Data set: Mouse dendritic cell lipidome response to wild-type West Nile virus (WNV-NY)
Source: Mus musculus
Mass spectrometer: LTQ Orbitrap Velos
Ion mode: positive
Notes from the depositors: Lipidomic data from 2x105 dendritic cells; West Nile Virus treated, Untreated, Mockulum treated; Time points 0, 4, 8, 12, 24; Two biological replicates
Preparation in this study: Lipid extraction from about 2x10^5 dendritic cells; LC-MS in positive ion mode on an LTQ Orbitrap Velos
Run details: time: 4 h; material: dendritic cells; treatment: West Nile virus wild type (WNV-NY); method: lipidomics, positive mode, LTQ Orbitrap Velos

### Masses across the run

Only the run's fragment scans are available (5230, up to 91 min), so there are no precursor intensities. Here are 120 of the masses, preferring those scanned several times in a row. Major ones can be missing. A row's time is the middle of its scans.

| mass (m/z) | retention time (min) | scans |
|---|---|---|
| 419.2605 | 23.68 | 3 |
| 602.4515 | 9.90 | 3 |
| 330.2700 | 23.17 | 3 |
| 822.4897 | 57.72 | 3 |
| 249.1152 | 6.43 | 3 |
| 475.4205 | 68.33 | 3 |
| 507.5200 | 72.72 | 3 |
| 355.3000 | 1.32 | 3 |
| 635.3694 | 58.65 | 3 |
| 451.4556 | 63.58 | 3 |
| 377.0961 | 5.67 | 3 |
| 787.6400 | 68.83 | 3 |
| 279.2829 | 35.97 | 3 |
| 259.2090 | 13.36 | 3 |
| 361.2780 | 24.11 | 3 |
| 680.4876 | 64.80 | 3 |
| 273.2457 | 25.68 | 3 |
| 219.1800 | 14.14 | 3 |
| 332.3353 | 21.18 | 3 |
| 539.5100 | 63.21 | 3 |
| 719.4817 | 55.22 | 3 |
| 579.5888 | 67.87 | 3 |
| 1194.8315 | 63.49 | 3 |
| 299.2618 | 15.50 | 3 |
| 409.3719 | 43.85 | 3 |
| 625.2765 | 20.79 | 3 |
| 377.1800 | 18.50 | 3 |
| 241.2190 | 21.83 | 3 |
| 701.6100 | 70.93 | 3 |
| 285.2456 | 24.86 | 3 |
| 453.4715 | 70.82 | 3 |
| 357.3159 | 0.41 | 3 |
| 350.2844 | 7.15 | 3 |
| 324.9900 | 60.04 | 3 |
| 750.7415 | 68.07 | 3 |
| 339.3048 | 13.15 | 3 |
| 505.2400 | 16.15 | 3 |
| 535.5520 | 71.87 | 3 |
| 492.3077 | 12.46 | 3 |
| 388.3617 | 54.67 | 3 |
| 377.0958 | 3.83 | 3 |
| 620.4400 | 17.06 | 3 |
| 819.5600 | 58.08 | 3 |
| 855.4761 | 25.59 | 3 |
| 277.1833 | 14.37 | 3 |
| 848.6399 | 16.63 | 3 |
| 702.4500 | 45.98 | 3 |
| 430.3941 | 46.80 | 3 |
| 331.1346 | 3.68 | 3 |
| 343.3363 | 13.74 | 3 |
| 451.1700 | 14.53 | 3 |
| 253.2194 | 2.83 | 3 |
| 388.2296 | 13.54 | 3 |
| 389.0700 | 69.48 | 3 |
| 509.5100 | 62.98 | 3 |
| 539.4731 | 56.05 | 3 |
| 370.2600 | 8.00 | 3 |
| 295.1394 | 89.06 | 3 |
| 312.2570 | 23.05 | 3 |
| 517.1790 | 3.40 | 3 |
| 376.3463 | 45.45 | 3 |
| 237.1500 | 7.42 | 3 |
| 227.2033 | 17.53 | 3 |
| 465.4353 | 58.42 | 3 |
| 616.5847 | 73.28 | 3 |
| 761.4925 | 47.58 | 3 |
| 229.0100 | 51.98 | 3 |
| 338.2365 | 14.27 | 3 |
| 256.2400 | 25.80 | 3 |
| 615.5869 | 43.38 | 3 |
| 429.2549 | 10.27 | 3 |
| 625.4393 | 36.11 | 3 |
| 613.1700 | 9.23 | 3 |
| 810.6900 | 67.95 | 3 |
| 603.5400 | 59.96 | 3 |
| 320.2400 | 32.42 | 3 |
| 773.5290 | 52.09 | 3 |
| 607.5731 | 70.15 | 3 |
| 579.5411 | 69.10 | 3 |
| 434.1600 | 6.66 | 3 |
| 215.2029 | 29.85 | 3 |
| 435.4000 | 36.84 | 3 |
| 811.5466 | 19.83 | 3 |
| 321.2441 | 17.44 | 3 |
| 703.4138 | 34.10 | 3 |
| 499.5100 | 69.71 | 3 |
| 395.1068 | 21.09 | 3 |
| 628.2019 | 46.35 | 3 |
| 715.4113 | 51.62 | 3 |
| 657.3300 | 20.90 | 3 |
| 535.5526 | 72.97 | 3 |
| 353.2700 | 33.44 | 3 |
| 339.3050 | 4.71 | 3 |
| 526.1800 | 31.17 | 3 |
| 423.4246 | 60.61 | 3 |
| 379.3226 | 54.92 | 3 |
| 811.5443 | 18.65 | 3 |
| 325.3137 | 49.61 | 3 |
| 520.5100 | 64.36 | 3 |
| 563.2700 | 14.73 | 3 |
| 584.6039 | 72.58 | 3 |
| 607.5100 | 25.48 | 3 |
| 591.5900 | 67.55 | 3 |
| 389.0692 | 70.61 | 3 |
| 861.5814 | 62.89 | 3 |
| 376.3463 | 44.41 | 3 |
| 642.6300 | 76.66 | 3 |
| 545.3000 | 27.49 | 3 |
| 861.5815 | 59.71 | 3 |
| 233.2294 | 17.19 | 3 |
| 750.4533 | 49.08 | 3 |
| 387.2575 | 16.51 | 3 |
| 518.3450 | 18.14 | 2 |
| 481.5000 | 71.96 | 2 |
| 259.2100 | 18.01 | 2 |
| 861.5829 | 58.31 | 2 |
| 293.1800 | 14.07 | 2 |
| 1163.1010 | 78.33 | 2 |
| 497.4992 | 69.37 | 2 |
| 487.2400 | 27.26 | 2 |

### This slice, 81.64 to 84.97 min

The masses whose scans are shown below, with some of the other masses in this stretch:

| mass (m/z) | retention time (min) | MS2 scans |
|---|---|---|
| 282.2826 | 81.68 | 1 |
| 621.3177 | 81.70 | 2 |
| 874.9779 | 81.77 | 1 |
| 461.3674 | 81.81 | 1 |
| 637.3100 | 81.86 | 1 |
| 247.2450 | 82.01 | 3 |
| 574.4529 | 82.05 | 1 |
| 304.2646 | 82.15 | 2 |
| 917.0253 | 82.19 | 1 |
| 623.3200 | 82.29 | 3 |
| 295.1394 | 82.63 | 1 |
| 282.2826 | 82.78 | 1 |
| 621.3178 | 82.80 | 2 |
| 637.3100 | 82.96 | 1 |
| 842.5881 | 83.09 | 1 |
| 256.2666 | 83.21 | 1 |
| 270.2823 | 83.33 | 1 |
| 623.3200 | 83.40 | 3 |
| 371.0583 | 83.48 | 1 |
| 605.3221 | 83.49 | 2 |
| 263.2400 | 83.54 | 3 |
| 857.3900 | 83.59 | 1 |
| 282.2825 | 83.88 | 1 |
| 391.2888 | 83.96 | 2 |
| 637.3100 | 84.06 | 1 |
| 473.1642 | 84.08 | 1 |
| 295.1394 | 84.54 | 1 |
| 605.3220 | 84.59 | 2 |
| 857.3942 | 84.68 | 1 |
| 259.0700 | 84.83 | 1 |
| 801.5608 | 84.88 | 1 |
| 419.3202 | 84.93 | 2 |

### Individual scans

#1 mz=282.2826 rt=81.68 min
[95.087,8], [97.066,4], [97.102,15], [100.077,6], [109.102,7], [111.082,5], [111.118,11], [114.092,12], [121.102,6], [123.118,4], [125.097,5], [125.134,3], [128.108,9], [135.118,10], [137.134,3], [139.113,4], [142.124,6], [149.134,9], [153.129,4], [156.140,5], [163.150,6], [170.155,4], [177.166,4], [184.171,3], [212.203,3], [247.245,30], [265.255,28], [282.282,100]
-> A weak lead: FA 18:1 amide, C18H35NO, [M+H]+. Estimated probability 0.53.
Annotated peaks:
- 282.282 C18H36NO+ (precursor)
- 265.255 C18H33O+ loss of NH3
- 247.245 C18H31+ loss of H2O + NH3
- 212.203 C13H26NO+ loss of C5H10
- 184.171 C11H22NO+ loss of C7H14
- 170.155 C10H20NO+
- 156.140 C9H18NO+
- 153.129 C10H17O+
- 149.134 C11H17+
- 142.124 C8H16NO+
- 139.113 C9H15O+
- 137.134 C10H17+
- 135.118 C10H15+
- 128.108 C7H14NO+
- 125.134 C9H17+
- 125.097 C8H13O+
- 123.118 C9H15+
- 121.102 C9H13+
- 114.092 C6H12NO+
- 111.118 C8H15+
- 111.082 C7H11O+
- 109.102 C8H13+
- 100.077 C5H10NO+
- 97.102 C7H13+
- 97.066 C6H9O+
- 95.087 C7H11+

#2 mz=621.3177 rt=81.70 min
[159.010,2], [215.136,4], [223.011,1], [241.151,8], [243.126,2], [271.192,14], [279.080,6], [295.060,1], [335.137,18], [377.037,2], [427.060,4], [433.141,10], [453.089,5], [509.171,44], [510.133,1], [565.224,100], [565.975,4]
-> Ion formula C33H51O7P2+; adduct and structure open. A better scan would help confirm this. Much of the strong signal is not assigned to this ion.

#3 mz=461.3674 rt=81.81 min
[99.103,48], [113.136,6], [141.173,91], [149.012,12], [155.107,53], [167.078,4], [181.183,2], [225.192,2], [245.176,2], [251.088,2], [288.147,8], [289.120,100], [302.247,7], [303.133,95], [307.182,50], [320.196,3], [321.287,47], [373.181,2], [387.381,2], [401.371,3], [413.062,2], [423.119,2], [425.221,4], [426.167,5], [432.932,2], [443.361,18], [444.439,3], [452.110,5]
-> Mass differences fit H2O to 443.361. Small ions: 113.136 C8H17+.

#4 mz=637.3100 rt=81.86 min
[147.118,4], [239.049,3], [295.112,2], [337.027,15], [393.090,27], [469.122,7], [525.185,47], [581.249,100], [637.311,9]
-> Mass differences fit C4H8 to 581.249. Tentative formulas, best first: C29H49O15+ 0.42.

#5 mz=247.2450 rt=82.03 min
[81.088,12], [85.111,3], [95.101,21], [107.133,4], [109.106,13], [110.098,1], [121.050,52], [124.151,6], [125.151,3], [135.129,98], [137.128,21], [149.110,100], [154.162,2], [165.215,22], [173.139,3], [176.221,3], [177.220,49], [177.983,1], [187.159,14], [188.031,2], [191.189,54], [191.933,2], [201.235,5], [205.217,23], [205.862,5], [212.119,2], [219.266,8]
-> Ion formula C18H31+; adduct and structure open. A better scan would help confirm this. Much of the strong signal is not assigned to this ion.

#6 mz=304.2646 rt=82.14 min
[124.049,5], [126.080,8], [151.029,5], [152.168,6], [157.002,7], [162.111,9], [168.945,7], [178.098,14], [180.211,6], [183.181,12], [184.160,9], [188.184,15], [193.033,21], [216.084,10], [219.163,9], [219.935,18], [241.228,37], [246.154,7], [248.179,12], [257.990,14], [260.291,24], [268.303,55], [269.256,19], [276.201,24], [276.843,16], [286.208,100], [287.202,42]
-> Ion formula C18H35NNaO+; adduct and structure open. This ion alone may not settle the call. Much of the strong signal is not assigned to this ion.

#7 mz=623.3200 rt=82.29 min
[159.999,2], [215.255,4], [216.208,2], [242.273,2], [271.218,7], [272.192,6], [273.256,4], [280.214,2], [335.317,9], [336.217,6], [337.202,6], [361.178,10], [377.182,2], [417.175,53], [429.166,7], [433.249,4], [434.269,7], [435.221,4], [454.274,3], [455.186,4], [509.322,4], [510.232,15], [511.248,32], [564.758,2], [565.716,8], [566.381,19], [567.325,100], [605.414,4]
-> Tentative composition C33H51O7P2+. What was isolated is the M+2 isotope of that ion.

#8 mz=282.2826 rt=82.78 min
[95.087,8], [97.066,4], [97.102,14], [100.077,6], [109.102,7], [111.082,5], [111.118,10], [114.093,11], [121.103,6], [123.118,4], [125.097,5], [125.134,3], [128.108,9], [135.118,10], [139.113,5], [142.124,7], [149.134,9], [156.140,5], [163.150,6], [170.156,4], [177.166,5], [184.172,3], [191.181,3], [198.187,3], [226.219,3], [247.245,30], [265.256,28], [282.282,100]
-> A weak lead: FA 18:1 amide, C18H35NO, [M+H]+. Estimated probability 0.53.
Annotated peaks:
- 282.282 C18H36NO+ (precursor)
- 265.256 C18H33O+ loss of NH3
- 247.245 C18H31+ loss of H2O + NH3
- 226.219 C14H28NO+ loss of C4H8
- 198.187 C12H24NO+ loss of C6H12
- 184.172 C11H22NO+ loss of C7H14
- 170.156 C10H20NO+
- 156.140 C9H18NO+
- 149.134 C11H17+
- 142.124 C8H16NO+
- 139.113 C9H15O+
- 135.118 C10H15+
- 128.108 C7H14NO+
- 125.134 C9H17+
- 125.097 C8H13O+
- 123.118 C9H15+
- 121.103 C9H13+
- 114.093 C6H12NO+
- 111.118 C8H15+
- 111.082 C7H11O+
- 109.102 C8H13+
- 100.077 C5H10NO+
- 97.102 C7H13+
- 97.066 C6H9O+
- 95.087 C7H11+

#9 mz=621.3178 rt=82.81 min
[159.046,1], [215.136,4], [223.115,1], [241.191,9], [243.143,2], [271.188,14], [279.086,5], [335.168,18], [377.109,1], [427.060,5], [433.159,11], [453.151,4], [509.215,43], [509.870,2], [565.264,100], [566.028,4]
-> Ion formula C33H51O7P2+; adduct and structure open. A better scan would help confirm this.

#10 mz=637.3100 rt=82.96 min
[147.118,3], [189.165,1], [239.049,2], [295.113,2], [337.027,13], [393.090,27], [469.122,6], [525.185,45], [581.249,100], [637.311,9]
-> Mass differences fit C4H8 to 581.249. Tentative formulas, best first: C29H49O15+ 0.42.

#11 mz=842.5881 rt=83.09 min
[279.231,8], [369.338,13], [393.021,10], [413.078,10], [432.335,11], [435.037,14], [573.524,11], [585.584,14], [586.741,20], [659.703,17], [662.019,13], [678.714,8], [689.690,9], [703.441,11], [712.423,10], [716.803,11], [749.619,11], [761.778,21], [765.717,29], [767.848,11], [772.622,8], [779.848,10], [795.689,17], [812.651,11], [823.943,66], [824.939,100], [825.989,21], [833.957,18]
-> Tentative composition C50H76N5O6+. This ion alone may not settle the call.

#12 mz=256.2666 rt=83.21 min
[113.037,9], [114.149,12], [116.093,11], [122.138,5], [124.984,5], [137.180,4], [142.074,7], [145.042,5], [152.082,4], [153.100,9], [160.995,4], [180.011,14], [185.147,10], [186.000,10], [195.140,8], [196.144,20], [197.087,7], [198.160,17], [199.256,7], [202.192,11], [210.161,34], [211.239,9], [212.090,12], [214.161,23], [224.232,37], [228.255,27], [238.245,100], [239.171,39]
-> Tentative composition C16H34NO+. A better scan would help confirm this. Much of the strong signal is not assigned to this ion.

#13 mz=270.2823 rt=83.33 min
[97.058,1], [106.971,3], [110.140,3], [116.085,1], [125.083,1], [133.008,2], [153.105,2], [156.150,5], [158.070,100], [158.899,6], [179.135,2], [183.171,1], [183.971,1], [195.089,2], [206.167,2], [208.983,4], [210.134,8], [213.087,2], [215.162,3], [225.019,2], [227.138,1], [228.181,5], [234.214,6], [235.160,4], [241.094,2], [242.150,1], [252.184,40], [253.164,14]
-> Tentative composition C17H36NO+. A better scan would help confirm this. Much of the strong signal is not assigned to this ion.

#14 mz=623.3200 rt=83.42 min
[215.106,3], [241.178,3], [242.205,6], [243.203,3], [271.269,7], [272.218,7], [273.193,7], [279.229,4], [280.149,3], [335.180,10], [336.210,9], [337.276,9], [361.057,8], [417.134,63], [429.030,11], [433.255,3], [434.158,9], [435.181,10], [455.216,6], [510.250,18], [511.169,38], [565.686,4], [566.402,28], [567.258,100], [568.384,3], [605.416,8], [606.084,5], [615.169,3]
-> Tentative composition C33H51O7P2+. What was isolated is the M+2 isotope of that ion.

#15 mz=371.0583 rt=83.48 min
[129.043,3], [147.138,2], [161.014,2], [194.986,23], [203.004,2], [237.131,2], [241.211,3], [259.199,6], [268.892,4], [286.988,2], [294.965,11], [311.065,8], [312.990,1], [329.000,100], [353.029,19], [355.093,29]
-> Likely metal adduct ion. A better scan would help confirm this. Estimated probability 0.70.

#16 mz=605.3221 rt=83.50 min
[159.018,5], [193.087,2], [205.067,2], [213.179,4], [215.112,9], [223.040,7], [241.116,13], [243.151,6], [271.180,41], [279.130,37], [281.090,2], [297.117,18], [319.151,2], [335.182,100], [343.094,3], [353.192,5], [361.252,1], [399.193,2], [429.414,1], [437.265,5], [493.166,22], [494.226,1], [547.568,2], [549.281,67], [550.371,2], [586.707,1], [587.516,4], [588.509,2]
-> [M+H]+ of C33H50O6P2, probably Bis (2,4-di-tert-butylphenyl) pentaerythritol diphosphite, CC(C)(C)c1ccc(OP2OCC3(CO2)COP(Oc2ccc(C(C)(C)C)cc2C(C)(C)C)OC3)c(C(C)(C)C)c1. Estimated probability 0.73. Likely class: Benzene and substituted derivatives. A better scan would help confirm this.
Possible structures for C33H50O6P2 [M+H]+ (probability):
- Bis (2,4-di-tert-butylphenyl) pentaerythritol diphosphite, CC(C)(C)c1ccc(OP2OCC3(CO2)COP(Oc2ccc(C(C)(C)C)cc2C(C)(C)C)OC3)c(C(C)(C)C)c1: 0.73
- none of these: 0.27

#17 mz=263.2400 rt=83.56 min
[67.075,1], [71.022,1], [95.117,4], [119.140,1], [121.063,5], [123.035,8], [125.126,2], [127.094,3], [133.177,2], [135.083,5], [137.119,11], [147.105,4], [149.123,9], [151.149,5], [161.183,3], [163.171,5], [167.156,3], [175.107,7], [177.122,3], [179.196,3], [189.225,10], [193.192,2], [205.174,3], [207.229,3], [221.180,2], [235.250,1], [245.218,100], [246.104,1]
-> Ion formula C18H31O+; adduct and structure open. A better scan would help confirm this. Much of the strong signal is not assigned to this ion.

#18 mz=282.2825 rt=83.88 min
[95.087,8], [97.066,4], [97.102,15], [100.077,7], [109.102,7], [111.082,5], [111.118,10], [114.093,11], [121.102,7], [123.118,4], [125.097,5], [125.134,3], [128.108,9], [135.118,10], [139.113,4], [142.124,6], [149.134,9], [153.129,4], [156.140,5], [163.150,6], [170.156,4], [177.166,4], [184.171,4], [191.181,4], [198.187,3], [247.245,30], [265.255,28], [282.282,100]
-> A weak lead: FA 18:1 amide, C18H35NO, [M+H]+. Estimated probability 0.53.
Annotated peaks:
- 282.282 C18H36NO+ (precursor)
- 265.255 C18H33O+ loss of NH3
- 247.245 C18H31+ loss of H2O + NH3
- 198.187 C12H24NO+ loss of C6H12
- 184.171 C11H22NO+ loss of C7H14
- 170.156 C10H20NO+
- 156.140 C9H18NO+
- 153.129 C10H17O+
- 149.134 C11H17+
- 142.124 C8H16NO+
- 139.113 C9H15O+
- 135.118 C10H15+
- 128.108 C7H14NO+
- 125.134 C9H17+
- 125.097 C8H13O+
- 123.118 C9H15+
- 121.102 C9H13+
- 114.093 C6H12NO+
- 111.118 C8H15+
- 111.082 C7H11O+
- 109.102 C8H13+
- 100.077 C5H10NO+
- 97.102 C7H13+
- 97.066 C6H9O+
- 95.087 C7H11+

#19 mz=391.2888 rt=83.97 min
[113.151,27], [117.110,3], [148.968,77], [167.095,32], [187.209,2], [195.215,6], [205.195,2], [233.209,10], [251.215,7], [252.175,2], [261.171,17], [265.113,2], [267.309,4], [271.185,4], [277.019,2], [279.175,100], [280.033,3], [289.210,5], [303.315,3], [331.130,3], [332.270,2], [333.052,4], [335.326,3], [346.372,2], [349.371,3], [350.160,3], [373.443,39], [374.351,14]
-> Tentative composition C24H39O4+. A better scan would help confirm this. Much of the strong signal is not assigned to this ion.

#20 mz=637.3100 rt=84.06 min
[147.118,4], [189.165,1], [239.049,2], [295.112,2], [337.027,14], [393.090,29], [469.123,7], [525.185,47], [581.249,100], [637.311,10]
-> Mass differences fit C4H8 to 581.249. Tentative formulas, best first: C29H49O15+ 0.42.

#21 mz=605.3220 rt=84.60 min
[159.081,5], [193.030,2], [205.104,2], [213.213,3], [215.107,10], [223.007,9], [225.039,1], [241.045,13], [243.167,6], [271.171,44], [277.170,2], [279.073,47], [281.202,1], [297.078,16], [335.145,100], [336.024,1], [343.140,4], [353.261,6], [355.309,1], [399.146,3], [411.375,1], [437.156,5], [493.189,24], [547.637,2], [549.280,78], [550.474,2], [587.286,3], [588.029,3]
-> Ion formula C33H51O6P2+; adduct and structure open. A better scan would help confirm this. Much of the strong signal is not assigned to this ion.

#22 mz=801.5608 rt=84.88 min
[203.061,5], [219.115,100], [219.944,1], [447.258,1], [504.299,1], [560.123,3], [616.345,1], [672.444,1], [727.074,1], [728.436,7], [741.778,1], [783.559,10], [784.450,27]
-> [M+NH4]+ of C48H69N3O6; best candidate, uncertain: Irganox 3114, CC(C)(C)c1cc(Cn2c(=O)n(Cc3cc(C(C)(C)C)c(O)c(C(C)(C)C)c3)c(=O)n(Cc3cc(C(C)(C)C)c(O)c(C(C)(C)C)c3)c2=O)cc(C(C)(C)C)c1O. A better scan would help confirm this. Estimated probability 0.57.
Annotated peaks:
- 783.559 C48H71N4O5+ loss of H2O
- 219.115 C12H15N2O2+
Possible structures for C48H69N3O6 [M+NH4]+ (probability):
- Irganox 3114, CC(C)(C)c1cc(Cn2c(=O)n(Cc3cc(C(C)(C)C)c(O)c(C(C)(C)C)c3)c(=O)n(Cc3cc(C(C)(C)C)c(O)c(C(C)(C)C)c3)c2=O)cc(C(C)(C)C)c1O: 0.57
- none of these: 0.43

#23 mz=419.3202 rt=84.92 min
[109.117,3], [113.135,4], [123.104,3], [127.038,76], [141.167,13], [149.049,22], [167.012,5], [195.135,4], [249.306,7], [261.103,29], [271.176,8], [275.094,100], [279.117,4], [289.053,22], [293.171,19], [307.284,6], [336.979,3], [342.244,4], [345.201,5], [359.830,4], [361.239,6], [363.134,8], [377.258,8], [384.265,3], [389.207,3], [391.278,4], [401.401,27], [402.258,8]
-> Tentative composition C26H43O4+. A better scan would help confirm this. Much of the strong signal is not assigned to this ion.

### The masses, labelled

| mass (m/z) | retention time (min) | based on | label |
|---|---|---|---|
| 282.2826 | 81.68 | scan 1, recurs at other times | tentatively FA 18:1 amide, C18H35NO [M+H]+, usually a lab contaminant (perhaps background, or a peak's tail) |
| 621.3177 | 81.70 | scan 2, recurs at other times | probably C33H51O7P2+ (the spectrum may be mixed) (perhaps background, or a peak's tail) |
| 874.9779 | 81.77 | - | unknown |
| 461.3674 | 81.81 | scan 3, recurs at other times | unknown (perhaps background, or a peak's tail) |
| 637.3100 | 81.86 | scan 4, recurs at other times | unknown (perhaps background, or a peak's tail) |
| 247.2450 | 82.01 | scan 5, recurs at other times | probably C18H31+ (the spectrum may be mixed) (perhaps background, or a peak's tail) |
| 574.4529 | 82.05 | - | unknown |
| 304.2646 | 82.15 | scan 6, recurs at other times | probably C18H35NNaO+ (the spectrum may be mixed) (perhaps background, or a peak's tail) |
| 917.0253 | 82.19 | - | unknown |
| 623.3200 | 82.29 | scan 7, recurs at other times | perhaps an isotope peak of C33H51O7P2+ (perhaps background, or a peak's tail) |
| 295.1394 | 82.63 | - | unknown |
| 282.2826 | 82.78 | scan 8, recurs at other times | tentatively FA 18:1 amide, C18H35NO [M+H]+, usually a lab contaminant (perhaps background, or a peak's tail) |
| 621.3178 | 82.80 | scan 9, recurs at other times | probably C33H51O7P2+ (perhaps background, or a peak's tail) |
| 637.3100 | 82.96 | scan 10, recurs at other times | unknown (perhaps background, or a peak's tail) |
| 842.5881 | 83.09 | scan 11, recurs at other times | tentatively C50H76N5O6+ (perhaps background, or a peak's tail) |
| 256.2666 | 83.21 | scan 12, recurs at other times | tentatively C16H34NO+ (the spectrum may be mixed) (perhaps background, or a peak's tail) |
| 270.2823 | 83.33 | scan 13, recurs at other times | tentatively C17H36NO+ (the spectrum may be mixed) (perhaps background, or a peak's tail) |
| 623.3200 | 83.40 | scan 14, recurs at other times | perhaps an isotope peak of C33H51O7P2+ (perhaps background, or a peak's tail) |
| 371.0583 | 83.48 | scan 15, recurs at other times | probably a metal adduct ion (perhaps background, or a peak's tail) |
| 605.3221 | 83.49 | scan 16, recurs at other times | likely Bis (2,4-di-tert-butylphenyl) pentaerythritol diphosphite, C33H50O6P2 [M+H]+, usually a lab contaminant (perhaps background, or a peak's tail) |
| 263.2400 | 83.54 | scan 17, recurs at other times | probably C18H31O+ (the spectrum may be mixed) (perhaps background, or a peak's tail) |
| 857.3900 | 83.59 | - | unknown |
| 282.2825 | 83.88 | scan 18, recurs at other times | tentatively FA 18:1 amide, C18H35NO [M+H]+, usually a lab contaminant (perhaps background, or a peak's tail) |
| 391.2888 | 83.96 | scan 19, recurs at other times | tentatively C24H39O4+ (the spectrum may be mixed) (perhaps background, or a peak's tail) |
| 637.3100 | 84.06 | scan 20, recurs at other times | unknown (perhaps background, or a peak's tail) |
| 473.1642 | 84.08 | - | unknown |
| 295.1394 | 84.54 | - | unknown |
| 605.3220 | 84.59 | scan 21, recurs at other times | probably C33H51O6P2+ (the spectrum may be mixed) (perhaps background, or a peak's tail) |
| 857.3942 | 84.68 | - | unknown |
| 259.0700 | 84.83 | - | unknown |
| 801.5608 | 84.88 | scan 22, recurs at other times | tentatively Irganox 3114, C48H69N3O6 [M+NH4]+, usually a lab contaminant (perhaps background, or a peak's tail) |
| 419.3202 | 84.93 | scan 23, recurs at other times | tentatively C26H43O4+ (the spectrum may be mixed) (perhaps background, or a peak's tail) |